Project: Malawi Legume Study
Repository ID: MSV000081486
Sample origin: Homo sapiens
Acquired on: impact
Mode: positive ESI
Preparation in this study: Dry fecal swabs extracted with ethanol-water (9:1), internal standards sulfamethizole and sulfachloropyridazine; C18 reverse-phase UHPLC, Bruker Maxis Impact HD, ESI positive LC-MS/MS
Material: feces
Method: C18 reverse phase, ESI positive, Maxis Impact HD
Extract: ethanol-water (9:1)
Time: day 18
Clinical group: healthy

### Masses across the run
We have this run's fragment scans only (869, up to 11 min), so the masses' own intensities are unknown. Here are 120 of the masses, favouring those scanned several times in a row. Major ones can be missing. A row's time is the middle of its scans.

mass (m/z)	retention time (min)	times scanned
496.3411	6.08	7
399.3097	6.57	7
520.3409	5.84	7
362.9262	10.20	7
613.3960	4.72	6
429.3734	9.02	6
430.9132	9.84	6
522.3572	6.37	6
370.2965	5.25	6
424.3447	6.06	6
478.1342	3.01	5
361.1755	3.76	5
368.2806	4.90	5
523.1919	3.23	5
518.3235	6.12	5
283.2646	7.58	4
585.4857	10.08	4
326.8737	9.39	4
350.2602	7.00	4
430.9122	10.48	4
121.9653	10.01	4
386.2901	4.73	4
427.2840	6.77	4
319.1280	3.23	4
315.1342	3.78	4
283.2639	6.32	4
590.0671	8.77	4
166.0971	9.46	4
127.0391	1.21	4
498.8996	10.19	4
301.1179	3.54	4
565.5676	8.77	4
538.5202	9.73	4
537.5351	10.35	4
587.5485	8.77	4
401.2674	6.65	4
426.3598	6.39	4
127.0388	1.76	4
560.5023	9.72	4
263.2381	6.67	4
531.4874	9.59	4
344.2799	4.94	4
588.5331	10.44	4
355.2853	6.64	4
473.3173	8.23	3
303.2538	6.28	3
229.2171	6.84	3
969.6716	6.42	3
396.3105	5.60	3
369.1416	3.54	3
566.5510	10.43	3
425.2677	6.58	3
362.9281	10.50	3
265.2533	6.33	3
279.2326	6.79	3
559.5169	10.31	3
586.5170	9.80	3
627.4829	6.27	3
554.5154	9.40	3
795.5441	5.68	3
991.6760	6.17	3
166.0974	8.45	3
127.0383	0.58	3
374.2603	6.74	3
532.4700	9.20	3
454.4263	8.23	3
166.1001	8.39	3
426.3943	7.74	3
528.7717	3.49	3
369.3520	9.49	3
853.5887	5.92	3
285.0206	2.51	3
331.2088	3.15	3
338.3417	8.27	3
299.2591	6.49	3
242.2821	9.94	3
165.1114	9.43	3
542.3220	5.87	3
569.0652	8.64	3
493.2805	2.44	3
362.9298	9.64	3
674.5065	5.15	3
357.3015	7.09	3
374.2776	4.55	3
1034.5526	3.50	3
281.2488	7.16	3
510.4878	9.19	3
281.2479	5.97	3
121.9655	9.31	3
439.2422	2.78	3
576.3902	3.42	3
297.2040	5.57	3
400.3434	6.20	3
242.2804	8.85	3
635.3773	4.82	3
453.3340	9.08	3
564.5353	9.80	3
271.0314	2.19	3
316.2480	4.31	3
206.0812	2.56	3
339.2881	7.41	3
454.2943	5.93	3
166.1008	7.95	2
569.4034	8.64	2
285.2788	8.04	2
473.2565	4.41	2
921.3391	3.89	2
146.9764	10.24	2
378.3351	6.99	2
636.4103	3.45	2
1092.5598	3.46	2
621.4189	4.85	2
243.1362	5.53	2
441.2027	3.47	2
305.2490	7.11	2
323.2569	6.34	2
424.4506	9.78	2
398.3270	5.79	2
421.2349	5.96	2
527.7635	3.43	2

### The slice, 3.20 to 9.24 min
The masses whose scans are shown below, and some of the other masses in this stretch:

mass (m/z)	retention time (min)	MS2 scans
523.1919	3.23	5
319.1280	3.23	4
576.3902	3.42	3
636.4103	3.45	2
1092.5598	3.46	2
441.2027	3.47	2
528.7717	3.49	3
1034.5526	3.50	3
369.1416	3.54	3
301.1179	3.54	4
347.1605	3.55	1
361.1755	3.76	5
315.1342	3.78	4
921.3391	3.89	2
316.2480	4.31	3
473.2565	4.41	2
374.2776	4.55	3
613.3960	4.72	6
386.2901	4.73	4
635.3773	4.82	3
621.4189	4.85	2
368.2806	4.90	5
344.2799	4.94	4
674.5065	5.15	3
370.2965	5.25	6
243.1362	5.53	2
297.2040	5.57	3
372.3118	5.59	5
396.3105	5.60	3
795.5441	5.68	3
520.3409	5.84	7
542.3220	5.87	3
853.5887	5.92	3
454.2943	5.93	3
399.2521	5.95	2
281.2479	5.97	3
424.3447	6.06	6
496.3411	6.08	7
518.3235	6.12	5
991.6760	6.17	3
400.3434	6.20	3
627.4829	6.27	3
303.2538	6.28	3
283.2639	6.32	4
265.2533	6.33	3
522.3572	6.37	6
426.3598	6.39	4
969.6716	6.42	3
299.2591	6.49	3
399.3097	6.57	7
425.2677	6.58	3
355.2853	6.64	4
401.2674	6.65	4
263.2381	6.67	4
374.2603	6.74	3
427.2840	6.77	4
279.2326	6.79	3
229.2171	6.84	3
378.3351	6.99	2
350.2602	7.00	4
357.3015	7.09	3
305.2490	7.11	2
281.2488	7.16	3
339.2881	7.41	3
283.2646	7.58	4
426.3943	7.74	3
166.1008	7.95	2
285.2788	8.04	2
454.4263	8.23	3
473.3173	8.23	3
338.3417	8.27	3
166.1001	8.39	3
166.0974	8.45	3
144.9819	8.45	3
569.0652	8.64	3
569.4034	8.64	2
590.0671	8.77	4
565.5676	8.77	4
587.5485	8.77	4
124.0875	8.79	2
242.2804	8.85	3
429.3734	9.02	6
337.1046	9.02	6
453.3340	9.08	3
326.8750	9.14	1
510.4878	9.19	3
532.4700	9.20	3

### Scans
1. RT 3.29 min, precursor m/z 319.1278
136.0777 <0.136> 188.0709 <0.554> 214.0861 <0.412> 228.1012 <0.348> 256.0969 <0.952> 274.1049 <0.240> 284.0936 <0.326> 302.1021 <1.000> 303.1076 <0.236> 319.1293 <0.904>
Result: Composition C16H19N2O5+; not identified further. Confidence 0.98.
Annotated peaks: 319.1293 C16H19N2O5+ (precursor); 302.1021 C16H16NO5+ loss of NH3; 284.0936 C16H14NO4+ loss of H2O + NH3; 256.0969 C15H14NO3+ loss of CH5NO2; 228.1012 C14H14NO2+ loss of C2H5NO3; 214.0861 C13H12NO2+; 188.0709 C11H10NO2+

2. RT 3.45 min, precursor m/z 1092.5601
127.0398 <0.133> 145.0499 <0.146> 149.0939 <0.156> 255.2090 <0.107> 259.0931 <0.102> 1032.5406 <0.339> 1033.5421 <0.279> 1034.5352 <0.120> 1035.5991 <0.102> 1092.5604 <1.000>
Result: Composition C52H86NO23+; not identified further. Confidence 0.96.
Annotated peaks: 1092.5604 C52H86NO23+ (precursor); 1032.5406 C50H82NO21+ loss of C2H4O2; 145.0499 C6H9O4+; 127.0398 C6H7O3+

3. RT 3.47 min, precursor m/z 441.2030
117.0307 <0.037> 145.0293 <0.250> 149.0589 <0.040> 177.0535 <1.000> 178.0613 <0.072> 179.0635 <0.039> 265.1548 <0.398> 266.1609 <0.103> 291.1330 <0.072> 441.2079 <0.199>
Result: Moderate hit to Diferuloyl putrescine, COc1cc(C=CC(=O)NCCCCNC(=O)C=Cc2ccc(O)c(OC)c2)ccc1O; C24H28N2O6 as [M+H]+. The formula is firmer than the structure. (Phenols).
Annotated peaks: 441.2079 C24H29N2O6+ (precursor); 265.1548 C14H21N2O3+; 177.0535 C10H9O3+; 149.0589 C9H9O2+; 145.0293 C9H5O2+; 117.0307 C3H5N2O3+

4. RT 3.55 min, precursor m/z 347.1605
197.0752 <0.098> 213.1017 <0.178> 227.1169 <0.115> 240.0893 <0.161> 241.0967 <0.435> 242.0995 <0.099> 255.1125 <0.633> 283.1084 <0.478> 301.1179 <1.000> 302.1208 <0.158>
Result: Ion C18H23N2O5+, likely [M+H]+ of C18H22N2O5; structure open. Confidence 0.94.
Annotated peaks: 301.1179 C16H17N2O4+ loss of C2H6O; 283.1084 C16H15N2O3+; 255.1125 C15H15N2O2+ loss of C3H8O3; 241.0967 C14H13N2O2+; 227.1169 C14H15N2O+; 213.1017 C13H13N2O+

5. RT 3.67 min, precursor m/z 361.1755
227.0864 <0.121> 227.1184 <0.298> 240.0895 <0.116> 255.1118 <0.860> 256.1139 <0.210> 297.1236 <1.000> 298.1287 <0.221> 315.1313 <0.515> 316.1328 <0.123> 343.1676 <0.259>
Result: Ion C19H25N2O5+, likely [M+H]+ of C19H24N2O5; structure open. Confidence 0.91.
Annotated peaks: 343.1676 C19H23N2O4+ loss of H2O; 297.1236 C17H17N2O3+; 255.1118 C15H15N2O2+; 227.1184 C14H15N2O+; 227.0864 C18H11+

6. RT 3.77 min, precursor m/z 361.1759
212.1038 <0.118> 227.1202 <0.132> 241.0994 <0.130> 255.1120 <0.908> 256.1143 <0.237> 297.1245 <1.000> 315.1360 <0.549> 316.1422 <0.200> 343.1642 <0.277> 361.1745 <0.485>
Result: Ion C19H25N2O5+, likely [M+H]+ of C19H24N2O5; structure open. Confidence 0.91.
Annotated peaks: 361.1745 C19H25N2O5+ (precursor); 343.1642 C19H23N2O4+ loss of H2O; 315.1360 C17H19N2O4+ loss of C2H6O; 297.1245 C17H17N2O3+; 255.1120 C15H15N2O2+; 241.0994 C14H13N2O2+

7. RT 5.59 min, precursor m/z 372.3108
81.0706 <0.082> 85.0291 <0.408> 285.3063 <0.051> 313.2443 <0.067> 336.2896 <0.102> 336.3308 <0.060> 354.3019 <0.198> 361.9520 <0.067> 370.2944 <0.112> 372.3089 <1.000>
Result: Composition C21H42NO4+; not identified further. Confidence 0.98.
Annotated peaks: 372.3089 C21H42NO4+ (precursor); 354.3019 C21H40NO3+ loss of H2O; 336.2896 C21H38NO2+ loss of 2 H2O; 85.0291 C4H5O2+; 81.0706 C6H9+

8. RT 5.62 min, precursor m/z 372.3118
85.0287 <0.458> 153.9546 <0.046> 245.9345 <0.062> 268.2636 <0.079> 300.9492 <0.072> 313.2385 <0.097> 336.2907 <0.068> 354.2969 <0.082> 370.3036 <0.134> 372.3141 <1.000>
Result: Composition C21H42NO4+; not identified further. Confidence 0.91. Likely class: Fatty Acyls.
Annotated peaks: 372.3141 C21H42NO4+ (precursor); 336.2907 C21H38NO2+ loss of 2 H2O; 313.2385 C18H33O4+ loss of C3H9N; 268.2636 C17H34NO+; 85.0287 C4H5O2+

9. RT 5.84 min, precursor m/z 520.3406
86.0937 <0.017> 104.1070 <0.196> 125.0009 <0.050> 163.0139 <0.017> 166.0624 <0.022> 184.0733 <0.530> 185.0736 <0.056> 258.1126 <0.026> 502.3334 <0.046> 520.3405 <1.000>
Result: [M+H]+ of LPC 18:2, C26H50NO7P (rule-based lipid annotation).
Annotated peaks: 520.3405 C26H51NO7P+ (precursor); 502.3334 C26H49NO6P+ loss of H2O; 258.1126 C15H16NO3+; 184.0733 C5H15NO4P+; 166.0624 C5H13NO3P+; 125.0009 C2H6O4P+; 104.1070 C5H14NO+

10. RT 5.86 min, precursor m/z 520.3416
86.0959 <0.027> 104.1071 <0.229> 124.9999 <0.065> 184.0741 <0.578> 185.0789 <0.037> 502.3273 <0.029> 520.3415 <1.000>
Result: LPC 18:2, C26H50NO7P, [M+H]+; lysophosphatidylcholine by its class-specific fragments. Double-bond position and branching are not determined.
Annotated peaks: 520.3415 C26H51NO7P+ (precursor); 502.3273 C26H49NO6P+ loss of H2O; 184.0741 C5H15NO4P+; 124.9999 C2H6O4P+; 104.1071 C5H14NO+; 86.0959 C5H12N+

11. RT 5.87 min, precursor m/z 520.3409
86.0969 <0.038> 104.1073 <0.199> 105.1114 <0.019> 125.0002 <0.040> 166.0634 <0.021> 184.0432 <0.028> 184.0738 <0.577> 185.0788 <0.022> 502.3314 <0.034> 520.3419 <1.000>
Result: [M+H]+ of LPC 18:2, C26H50NO7P (rule-based lipid annotation).
Annotated peaks: 520.3419 C26H51NO7P+ (precursor); 502.3314 C26H49NO6P+ loss of H2O; 184.0738 C5H15NO4P+; 125.0002 C2H6O4P+; 104.1073 C5H14NO+; 86.0969 C5H12N+

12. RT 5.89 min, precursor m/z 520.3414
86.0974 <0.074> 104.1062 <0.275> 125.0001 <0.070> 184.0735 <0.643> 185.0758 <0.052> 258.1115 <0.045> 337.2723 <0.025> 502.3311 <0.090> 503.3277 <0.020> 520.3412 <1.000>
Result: [M+H]+ of LPC 18:2, C26H50NO7P (rule-based lipid annotation).
Annotated peaks: 520.3412 C26H51NO7P+ (precursor); 502.3311 C26H49NO6P+ loss of H2O; 184.0735 C5H15NO4P+; 125.0001 C2H6O4P+; 104.1062 C5H14NO+; 86.0974 C5H12N+

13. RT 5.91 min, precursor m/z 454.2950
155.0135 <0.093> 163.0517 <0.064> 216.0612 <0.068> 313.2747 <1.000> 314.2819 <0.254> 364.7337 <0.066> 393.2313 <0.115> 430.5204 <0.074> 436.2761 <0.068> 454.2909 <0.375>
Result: lysophosphatidylethanolamine; LPE 16:0; C21H44NO7P; [M+H]+.
Annotated peaks: 454.2909 C21H45NO7P+ (precursor); 313.2747 C19H37O3+; 163.0517 C6H12O3P+

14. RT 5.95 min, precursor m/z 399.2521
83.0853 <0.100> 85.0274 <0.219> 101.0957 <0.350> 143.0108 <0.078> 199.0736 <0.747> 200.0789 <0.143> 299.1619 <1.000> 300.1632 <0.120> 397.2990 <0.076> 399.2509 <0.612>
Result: C18H39O7P, [M+H]+: Tri(butoxyethyl)phosphate or an isomer (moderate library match). O(CCCC)CCOP(=O)(OCCOCCCC)OCCOCCCC.
Annotated peaks: 399.2509 C18H40O7P+ (precursor); 299.1619 C12H28O6P+; 199.0736 C6H16O5P+; 143.0108 C2H8O5P+; 101.0957 C6H13O+; 83.0853 C6H11+

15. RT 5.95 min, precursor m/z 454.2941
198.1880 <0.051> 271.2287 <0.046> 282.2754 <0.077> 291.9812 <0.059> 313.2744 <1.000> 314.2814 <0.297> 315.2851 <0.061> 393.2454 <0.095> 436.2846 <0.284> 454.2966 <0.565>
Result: [M+H]+ of LPE 16:0, C21H44NO7P (rule-based lipid annotation). Branching and the place of the chain on the backbone are not determined.
Annotated peaks: 454.2966 C21H45NO7P+ (precursor); 436.2846 C21H43NO6P+ loss of H2O; 313.2744 C19H37O3+; 271.2287 C16H31O3+

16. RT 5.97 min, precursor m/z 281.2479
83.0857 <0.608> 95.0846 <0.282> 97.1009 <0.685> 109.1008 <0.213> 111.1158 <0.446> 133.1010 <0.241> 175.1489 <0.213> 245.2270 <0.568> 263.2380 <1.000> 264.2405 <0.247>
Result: Ion C18H33O2+, likely [M+H]+ of C18H32O2; structure open. Confidence 0.84. Likely class: Fatty Acyls.
Annotated peaks: 263.2380 C18H31O+ loss of H2O; 245.2270 C18H29+ loss of 2 H2O; 133.1010 C10H13+; 111.1158 C8H15+; 109.1008 C8H13+; 97.1009 C7H13+; 95.0846 C7H11+; 83.0857 C6H11+

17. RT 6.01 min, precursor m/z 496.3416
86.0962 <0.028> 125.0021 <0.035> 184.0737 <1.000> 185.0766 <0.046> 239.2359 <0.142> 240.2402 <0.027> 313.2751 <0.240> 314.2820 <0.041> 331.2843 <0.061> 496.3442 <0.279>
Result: Composition C24H51NO7P+; not identified further. Confidence 1.00. Likely class: Glycerophospholipids.
Annotated peaks: 496.3442 C24H51NO7P+ (precursor); 331.2843 C19H39O4+; 313.2751 C19H37O3+; 239.2359 C16H31O+; 184.0737 C5H15NO4P+

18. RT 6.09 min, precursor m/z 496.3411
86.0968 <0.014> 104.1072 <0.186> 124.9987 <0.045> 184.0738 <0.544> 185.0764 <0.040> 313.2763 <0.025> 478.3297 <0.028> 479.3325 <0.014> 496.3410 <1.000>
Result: Lipid: LPC 16:0 (C24H50NO7P, [M+H]+). Branching and the place of the chain on the backbone are not determined.
Annotated peaks: 496.3410 C24H51NO7P+ (precursor); 478.3297 C24H49NO6P+ loss of H2O; 184.0738 C5H15NO4P+; 104.1072 C5H14NO+

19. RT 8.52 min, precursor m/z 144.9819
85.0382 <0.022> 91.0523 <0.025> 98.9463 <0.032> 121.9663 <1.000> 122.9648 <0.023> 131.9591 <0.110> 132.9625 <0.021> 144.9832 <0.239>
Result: Likely inorganic or metal-containing ion. Confidence 0.80.

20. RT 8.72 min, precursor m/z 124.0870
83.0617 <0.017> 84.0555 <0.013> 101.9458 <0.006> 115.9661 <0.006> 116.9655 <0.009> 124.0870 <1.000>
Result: Tentative composition C6H10N3+. This scan alone may not settle the call. Confidence 0.77.
Annotated peaks: 124.0870 C6H10N3+ (precursor); 84.0555 C3H6N3+ loss of C3H4; 83.0617 C4H7N2+ loss of C2H3N

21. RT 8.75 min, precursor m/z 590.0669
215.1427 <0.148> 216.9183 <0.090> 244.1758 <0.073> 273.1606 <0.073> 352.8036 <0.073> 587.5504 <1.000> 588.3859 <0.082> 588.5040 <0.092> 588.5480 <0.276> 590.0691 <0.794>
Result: Likely inorganic or metal-containing ion. This scan alone may not settle the call. Confidence 0.77.

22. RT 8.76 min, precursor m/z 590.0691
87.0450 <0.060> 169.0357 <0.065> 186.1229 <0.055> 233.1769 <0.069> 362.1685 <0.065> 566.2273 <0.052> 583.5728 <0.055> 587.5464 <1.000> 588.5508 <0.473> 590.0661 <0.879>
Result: Likely inorganic or metal-containing ion. This scan alone may not settle the call. Confidence 0.78.

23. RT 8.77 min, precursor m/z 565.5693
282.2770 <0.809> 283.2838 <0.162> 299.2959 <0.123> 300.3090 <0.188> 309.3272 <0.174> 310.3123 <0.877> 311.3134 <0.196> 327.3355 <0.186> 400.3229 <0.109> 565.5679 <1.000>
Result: Composition C36H73N2O2+; not identified further. This scan alone may not settle the call.

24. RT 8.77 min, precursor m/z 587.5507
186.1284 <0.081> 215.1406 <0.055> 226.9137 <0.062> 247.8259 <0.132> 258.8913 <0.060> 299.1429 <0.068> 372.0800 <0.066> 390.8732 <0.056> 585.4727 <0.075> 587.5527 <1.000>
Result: Tentative composition C36H72N2NaO2+. Another ion of the same compound would help confirm this.

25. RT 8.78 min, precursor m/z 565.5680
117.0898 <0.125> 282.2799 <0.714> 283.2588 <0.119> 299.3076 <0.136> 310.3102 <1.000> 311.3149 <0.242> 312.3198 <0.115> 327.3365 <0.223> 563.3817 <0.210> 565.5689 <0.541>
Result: Tentative composition C36H73N2O2+. Confidence 0.59.
Annotated peaks: 565.5689 C36H73N2O2+ (precursor); 327.3365 C20H43N2O+; 310.3102 C20H40NO+; 299.3076 C18H39N2O+; 282.2799 C18H36NO+
Ranked candidates for C36H72N2O2 [M+H]+: N-[2-(hexadecanoylamino)ethyl]octadecanamide, CCCCCCCCCCCCCCCCCC(=O)NCCNC(=O)CCCCCCCCCCCCCCC 23%; N-[4-(hexadecanoylamino)butyl]hexadecanamide, CCCCCCCCCCCCCCCC(=O)NCCCCNC(=O)CCCCCCCCCCCCCCC 12%; none of these 65%

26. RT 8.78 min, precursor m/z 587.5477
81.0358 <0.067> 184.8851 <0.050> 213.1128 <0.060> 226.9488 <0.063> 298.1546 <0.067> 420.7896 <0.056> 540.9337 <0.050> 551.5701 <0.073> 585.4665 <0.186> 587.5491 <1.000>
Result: Tentative composition C36H72N2NaO2+. Another ion of the same compound would help confirm this.

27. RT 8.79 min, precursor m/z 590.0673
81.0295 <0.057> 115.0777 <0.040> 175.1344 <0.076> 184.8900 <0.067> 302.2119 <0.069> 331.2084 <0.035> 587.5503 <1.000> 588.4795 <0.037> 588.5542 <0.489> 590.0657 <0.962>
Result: Likely inorganic or metal-containing ion. This scan alone may not settle the call. Confidence 0.78.

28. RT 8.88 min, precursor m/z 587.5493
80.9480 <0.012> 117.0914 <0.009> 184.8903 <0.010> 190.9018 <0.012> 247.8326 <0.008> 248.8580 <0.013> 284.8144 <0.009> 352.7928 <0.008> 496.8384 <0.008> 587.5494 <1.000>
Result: Tentative composition C36H72N2NaO2+. Another ion of the same compound would help confirm this.

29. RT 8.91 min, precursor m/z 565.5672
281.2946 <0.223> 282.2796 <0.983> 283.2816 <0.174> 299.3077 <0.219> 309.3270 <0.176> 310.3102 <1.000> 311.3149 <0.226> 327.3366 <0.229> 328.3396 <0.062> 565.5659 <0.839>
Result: Likely N-[2-(hexadecanoylamino)ethyl]octadecanamide, CCCCCCCCCCCCCCCCCC(=O)NCCNC(=O)CCCCCCCCCCCCCCC or a close isomer (C36H72N2O2, [M+H]+). Confidence 0.72.
Annotated peaks: 565.5659 C36H73N2O2+ (precursor); 327.3366 C20H43N2O+; 310.3102 C20H40NO+; 309.3270 C20H41N2+; 299.3077 C18H39N2O+; 282.2796 C18H36NO+; 281.2946 C18H37N2+

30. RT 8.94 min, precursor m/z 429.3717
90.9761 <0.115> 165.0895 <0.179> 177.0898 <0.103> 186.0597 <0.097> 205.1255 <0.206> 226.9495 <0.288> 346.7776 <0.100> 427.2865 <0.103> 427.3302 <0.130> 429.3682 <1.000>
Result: No confident match or formula.

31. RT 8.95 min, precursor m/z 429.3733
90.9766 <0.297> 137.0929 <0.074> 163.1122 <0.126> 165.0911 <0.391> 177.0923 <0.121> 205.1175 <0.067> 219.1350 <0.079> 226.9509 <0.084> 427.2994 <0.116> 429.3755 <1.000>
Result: Composition C29H49O2+; not identified further.

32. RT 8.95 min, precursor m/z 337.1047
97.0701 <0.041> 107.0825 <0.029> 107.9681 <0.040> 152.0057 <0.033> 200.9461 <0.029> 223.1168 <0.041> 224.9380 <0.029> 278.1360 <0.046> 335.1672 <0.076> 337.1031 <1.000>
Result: Tentative composition C18H18NaO5+. This scan alone may not settle the call.

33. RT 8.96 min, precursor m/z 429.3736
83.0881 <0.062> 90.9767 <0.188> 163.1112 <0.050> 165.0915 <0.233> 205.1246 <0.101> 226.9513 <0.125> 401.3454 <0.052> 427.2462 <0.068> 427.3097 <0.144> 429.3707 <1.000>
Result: Tentative composition C29H49O2+.

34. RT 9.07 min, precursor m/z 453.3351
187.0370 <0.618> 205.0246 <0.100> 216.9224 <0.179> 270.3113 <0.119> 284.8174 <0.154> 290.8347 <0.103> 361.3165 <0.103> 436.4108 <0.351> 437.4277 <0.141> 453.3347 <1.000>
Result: Tentative composition C30H45O3+. This scan alone may not settle the call. Much of the strong signal is not assigned to this ion.

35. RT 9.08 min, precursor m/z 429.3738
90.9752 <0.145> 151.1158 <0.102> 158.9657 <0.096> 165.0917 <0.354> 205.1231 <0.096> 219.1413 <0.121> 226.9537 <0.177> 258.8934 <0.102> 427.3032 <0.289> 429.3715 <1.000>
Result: Tentative composition C29H49O2+.

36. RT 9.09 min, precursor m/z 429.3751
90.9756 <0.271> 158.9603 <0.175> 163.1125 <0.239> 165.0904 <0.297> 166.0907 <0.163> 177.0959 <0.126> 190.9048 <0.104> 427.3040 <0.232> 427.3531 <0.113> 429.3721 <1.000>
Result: Composition C29H49O2+; not identified further. This scan alone may not settle the call.

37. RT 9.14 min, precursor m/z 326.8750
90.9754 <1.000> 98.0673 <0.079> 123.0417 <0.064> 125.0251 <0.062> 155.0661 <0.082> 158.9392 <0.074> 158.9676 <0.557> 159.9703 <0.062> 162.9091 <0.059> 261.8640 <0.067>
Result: Probably not a sample metabolite as such: salt cluster ion, C2H4O4Cl2F3Na3K+. This scan alone may not settle the call. Confidence 0.92.

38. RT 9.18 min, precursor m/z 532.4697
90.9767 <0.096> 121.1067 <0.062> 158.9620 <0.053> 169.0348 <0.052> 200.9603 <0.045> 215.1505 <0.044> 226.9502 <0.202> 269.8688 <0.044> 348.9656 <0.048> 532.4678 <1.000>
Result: Composition C32H63NNaO3+; not identified further. Another ion of the same compound would help confirm this.

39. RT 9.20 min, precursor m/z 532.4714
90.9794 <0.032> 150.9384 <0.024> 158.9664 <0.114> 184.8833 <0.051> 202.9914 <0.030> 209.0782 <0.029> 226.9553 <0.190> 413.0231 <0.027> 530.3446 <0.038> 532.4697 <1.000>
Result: Composition C32H63NNaO3+; not identified further. Another ion of the same compound would help confirm this.

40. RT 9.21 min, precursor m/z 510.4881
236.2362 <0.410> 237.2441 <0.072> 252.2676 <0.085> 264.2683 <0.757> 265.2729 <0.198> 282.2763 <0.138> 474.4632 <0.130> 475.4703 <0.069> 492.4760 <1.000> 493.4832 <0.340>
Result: Tentatively the lipid Cer 32:1;O2 (C32H63NO3, [M+H]+). Confidence 0.57.
Annotated peaks: 492.4760 C32H62NO2+ loss of H2O; 264.2683 C18H34N+; 252.2676 C17H34N+; 236.2362 C16H30N+

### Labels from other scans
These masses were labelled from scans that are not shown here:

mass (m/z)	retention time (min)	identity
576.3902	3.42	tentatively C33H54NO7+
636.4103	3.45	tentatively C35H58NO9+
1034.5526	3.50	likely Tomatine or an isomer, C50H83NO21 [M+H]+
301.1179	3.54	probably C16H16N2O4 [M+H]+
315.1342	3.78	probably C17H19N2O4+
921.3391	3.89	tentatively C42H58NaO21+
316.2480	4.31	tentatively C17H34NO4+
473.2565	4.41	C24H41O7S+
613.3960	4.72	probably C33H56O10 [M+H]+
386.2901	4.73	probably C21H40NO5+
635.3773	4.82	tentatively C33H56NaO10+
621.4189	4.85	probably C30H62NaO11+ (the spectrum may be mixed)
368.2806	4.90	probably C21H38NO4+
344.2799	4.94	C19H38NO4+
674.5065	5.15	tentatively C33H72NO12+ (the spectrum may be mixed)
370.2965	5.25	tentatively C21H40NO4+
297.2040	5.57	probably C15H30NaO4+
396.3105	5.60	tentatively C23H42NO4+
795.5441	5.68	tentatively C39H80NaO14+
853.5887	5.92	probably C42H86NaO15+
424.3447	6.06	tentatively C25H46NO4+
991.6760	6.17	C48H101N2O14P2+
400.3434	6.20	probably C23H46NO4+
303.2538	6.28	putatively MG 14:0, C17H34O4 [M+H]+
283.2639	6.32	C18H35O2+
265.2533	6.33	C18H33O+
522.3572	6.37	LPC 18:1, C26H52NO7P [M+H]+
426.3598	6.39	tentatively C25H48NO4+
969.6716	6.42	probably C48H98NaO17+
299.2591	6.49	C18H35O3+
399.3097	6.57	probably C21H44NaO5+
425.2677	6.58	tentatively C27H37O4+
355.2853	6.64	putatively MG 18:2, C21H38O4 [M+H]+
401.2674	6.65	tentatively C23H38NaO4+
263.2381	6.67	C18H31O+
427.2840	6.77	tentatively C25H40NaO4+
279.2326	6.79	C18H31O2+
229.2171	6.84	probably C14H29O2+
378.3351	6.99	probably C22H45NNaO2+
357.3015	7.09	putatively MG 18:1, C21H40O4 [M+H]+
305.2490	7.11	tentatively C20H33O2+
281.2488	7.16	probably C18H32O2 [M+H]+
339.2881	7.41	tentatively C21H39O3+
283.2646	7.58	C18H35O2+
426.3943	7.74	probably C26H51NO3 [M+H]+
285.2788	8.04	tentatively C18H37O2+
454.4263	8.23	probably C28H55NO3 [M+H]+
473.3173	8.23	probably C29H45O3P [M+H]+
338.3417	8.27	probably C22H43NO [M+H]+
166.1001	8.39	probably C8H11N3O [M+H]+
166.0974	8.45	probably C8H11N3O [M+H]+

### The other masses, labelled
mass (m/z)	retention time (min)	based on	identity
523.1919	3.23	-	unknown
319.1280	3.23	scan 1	C16H19N2O5+
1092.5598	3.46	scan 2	C52H86NO23+
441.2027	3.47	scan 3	tentatively Diferuloyl putrescine or an isomer, C24H28N2O6 [M+H]+
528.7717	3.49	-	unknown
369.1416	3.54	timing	probably [M+Na]+ of the molecule that gives 347.1605 (C18H22N2O5)
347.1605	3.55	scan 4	probably C18H22N2O5 [M+H]+
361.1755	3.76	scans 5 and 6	probably C19H24N2O5 [M+H]+
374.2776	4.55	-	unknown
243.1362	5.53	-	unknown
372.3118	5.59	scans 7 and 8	C21H42NO4+
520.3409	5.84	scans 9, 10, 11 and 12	LPC 18:2, C26H50NO7P [M+H]+
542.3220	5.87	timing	probably [M+Na]+ of the molecule that gives 520.3409 (LPC 18:2)
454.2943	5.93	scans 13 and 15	LPE 16:0, C21H44NO7P [M+H]+
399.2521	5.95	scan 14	tentatively Tri(butoxyethyl)phosphate or an isomer, C18H39O7P [M+H]+, usually a lab contaminant
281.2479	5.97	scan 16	probably C18H32O2 [M+H]+
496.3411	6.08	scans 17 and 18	LPC 16:0, C24H50NO7P [M+H]+
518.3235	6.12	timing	probably [M+Na]+ of the molecule that gives 496.3411 (LPC 16:0)
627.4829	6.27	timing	probably [2M+Na]+ of the molecule that gives 303.2538 (putatively MG 14:0)
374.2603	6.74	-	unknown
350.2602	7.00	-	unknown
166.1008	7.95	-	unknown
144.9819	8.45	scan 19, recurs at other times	probably an inorganic or metal-containing ion (perhaps background, or a peak's tail)
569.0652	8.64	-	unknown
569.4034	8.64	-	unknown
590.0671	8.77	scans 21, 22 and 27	probably an inorganic or metal-containing ion
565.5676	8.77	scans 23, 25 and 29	likely N-[2-(hexadecanoylamino)ethyl]octadecanamide or an isomer, C36H72N2O2 [M+H]+, usually a lab contaminant
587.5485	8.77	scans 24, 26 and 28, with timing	probably [M+Na]+ of the molecule that gives 565.5676 (likely N-[2-(hexadecanoylamino)ethyl]octadecanamide or an isomer), usually a lab contaminant
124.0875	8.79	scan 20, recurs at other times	tentatively C6H10N3+ (perhaps background, or a peak's tail)
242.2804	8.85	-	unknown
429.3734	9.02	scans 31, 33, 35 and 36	probably C29H49O2+
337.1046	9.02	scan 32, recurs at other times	tentatively C18H18NaO5+ (perhaps background, or a peak's tail)
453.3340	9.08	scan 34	tentatively C30H45O3+ (the spectrum may be mixed)
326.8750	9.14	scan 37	probably a salt cluster ion
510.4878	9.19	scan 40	tentatively Cer 32:1;O2, C32H63NO3 [M+H]+
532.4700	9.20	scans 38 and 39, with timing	probably [M+Na]+ of the molecule that gives 510.4878 (tentatively Cer 32:1;O2)

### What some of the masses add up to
- At 3.55 min, 2 masses probably come from one molecule, C18H22N2O5: 347.1605 [M+H]+ and 369.1416 [M+Na]+.
- At 5.84 min, 2 masses probably come from one molecule, LPC 18:2 (C26H50NO7P): 520.3409 [M+H]+ and 542.3220 [M+Na]+.
- At 6.08 min, 2 masses probably come from one molecule, LPC 16:0 (C24H50NO7P): 496.3411 [M+H]+ and 518.3235 [M+Na]+.
- At 6.28 min, 2 masses probably come from one molecule, putatively MG 14:0 (C17H34O4): 303.2538 [M+H]+ and 627.4829 [2M+Na]+.
- At 8.77 min, 2 masses probably come from one molecule, likely N-[2-(hexadecanoylamino)ethyl]octadecanamide or an isomer (C36H72N2O2), usually a lab contaminant: 565.5676 [M+H]+ and 587.5485 [M+Na]+.
- At 9.19 min, 2 masses probably come from one molecule, tentatively Cer 32:1;O2 (C32H63NO3): 510.4878 [M+H]+ and 532.4700 [M+Na]+.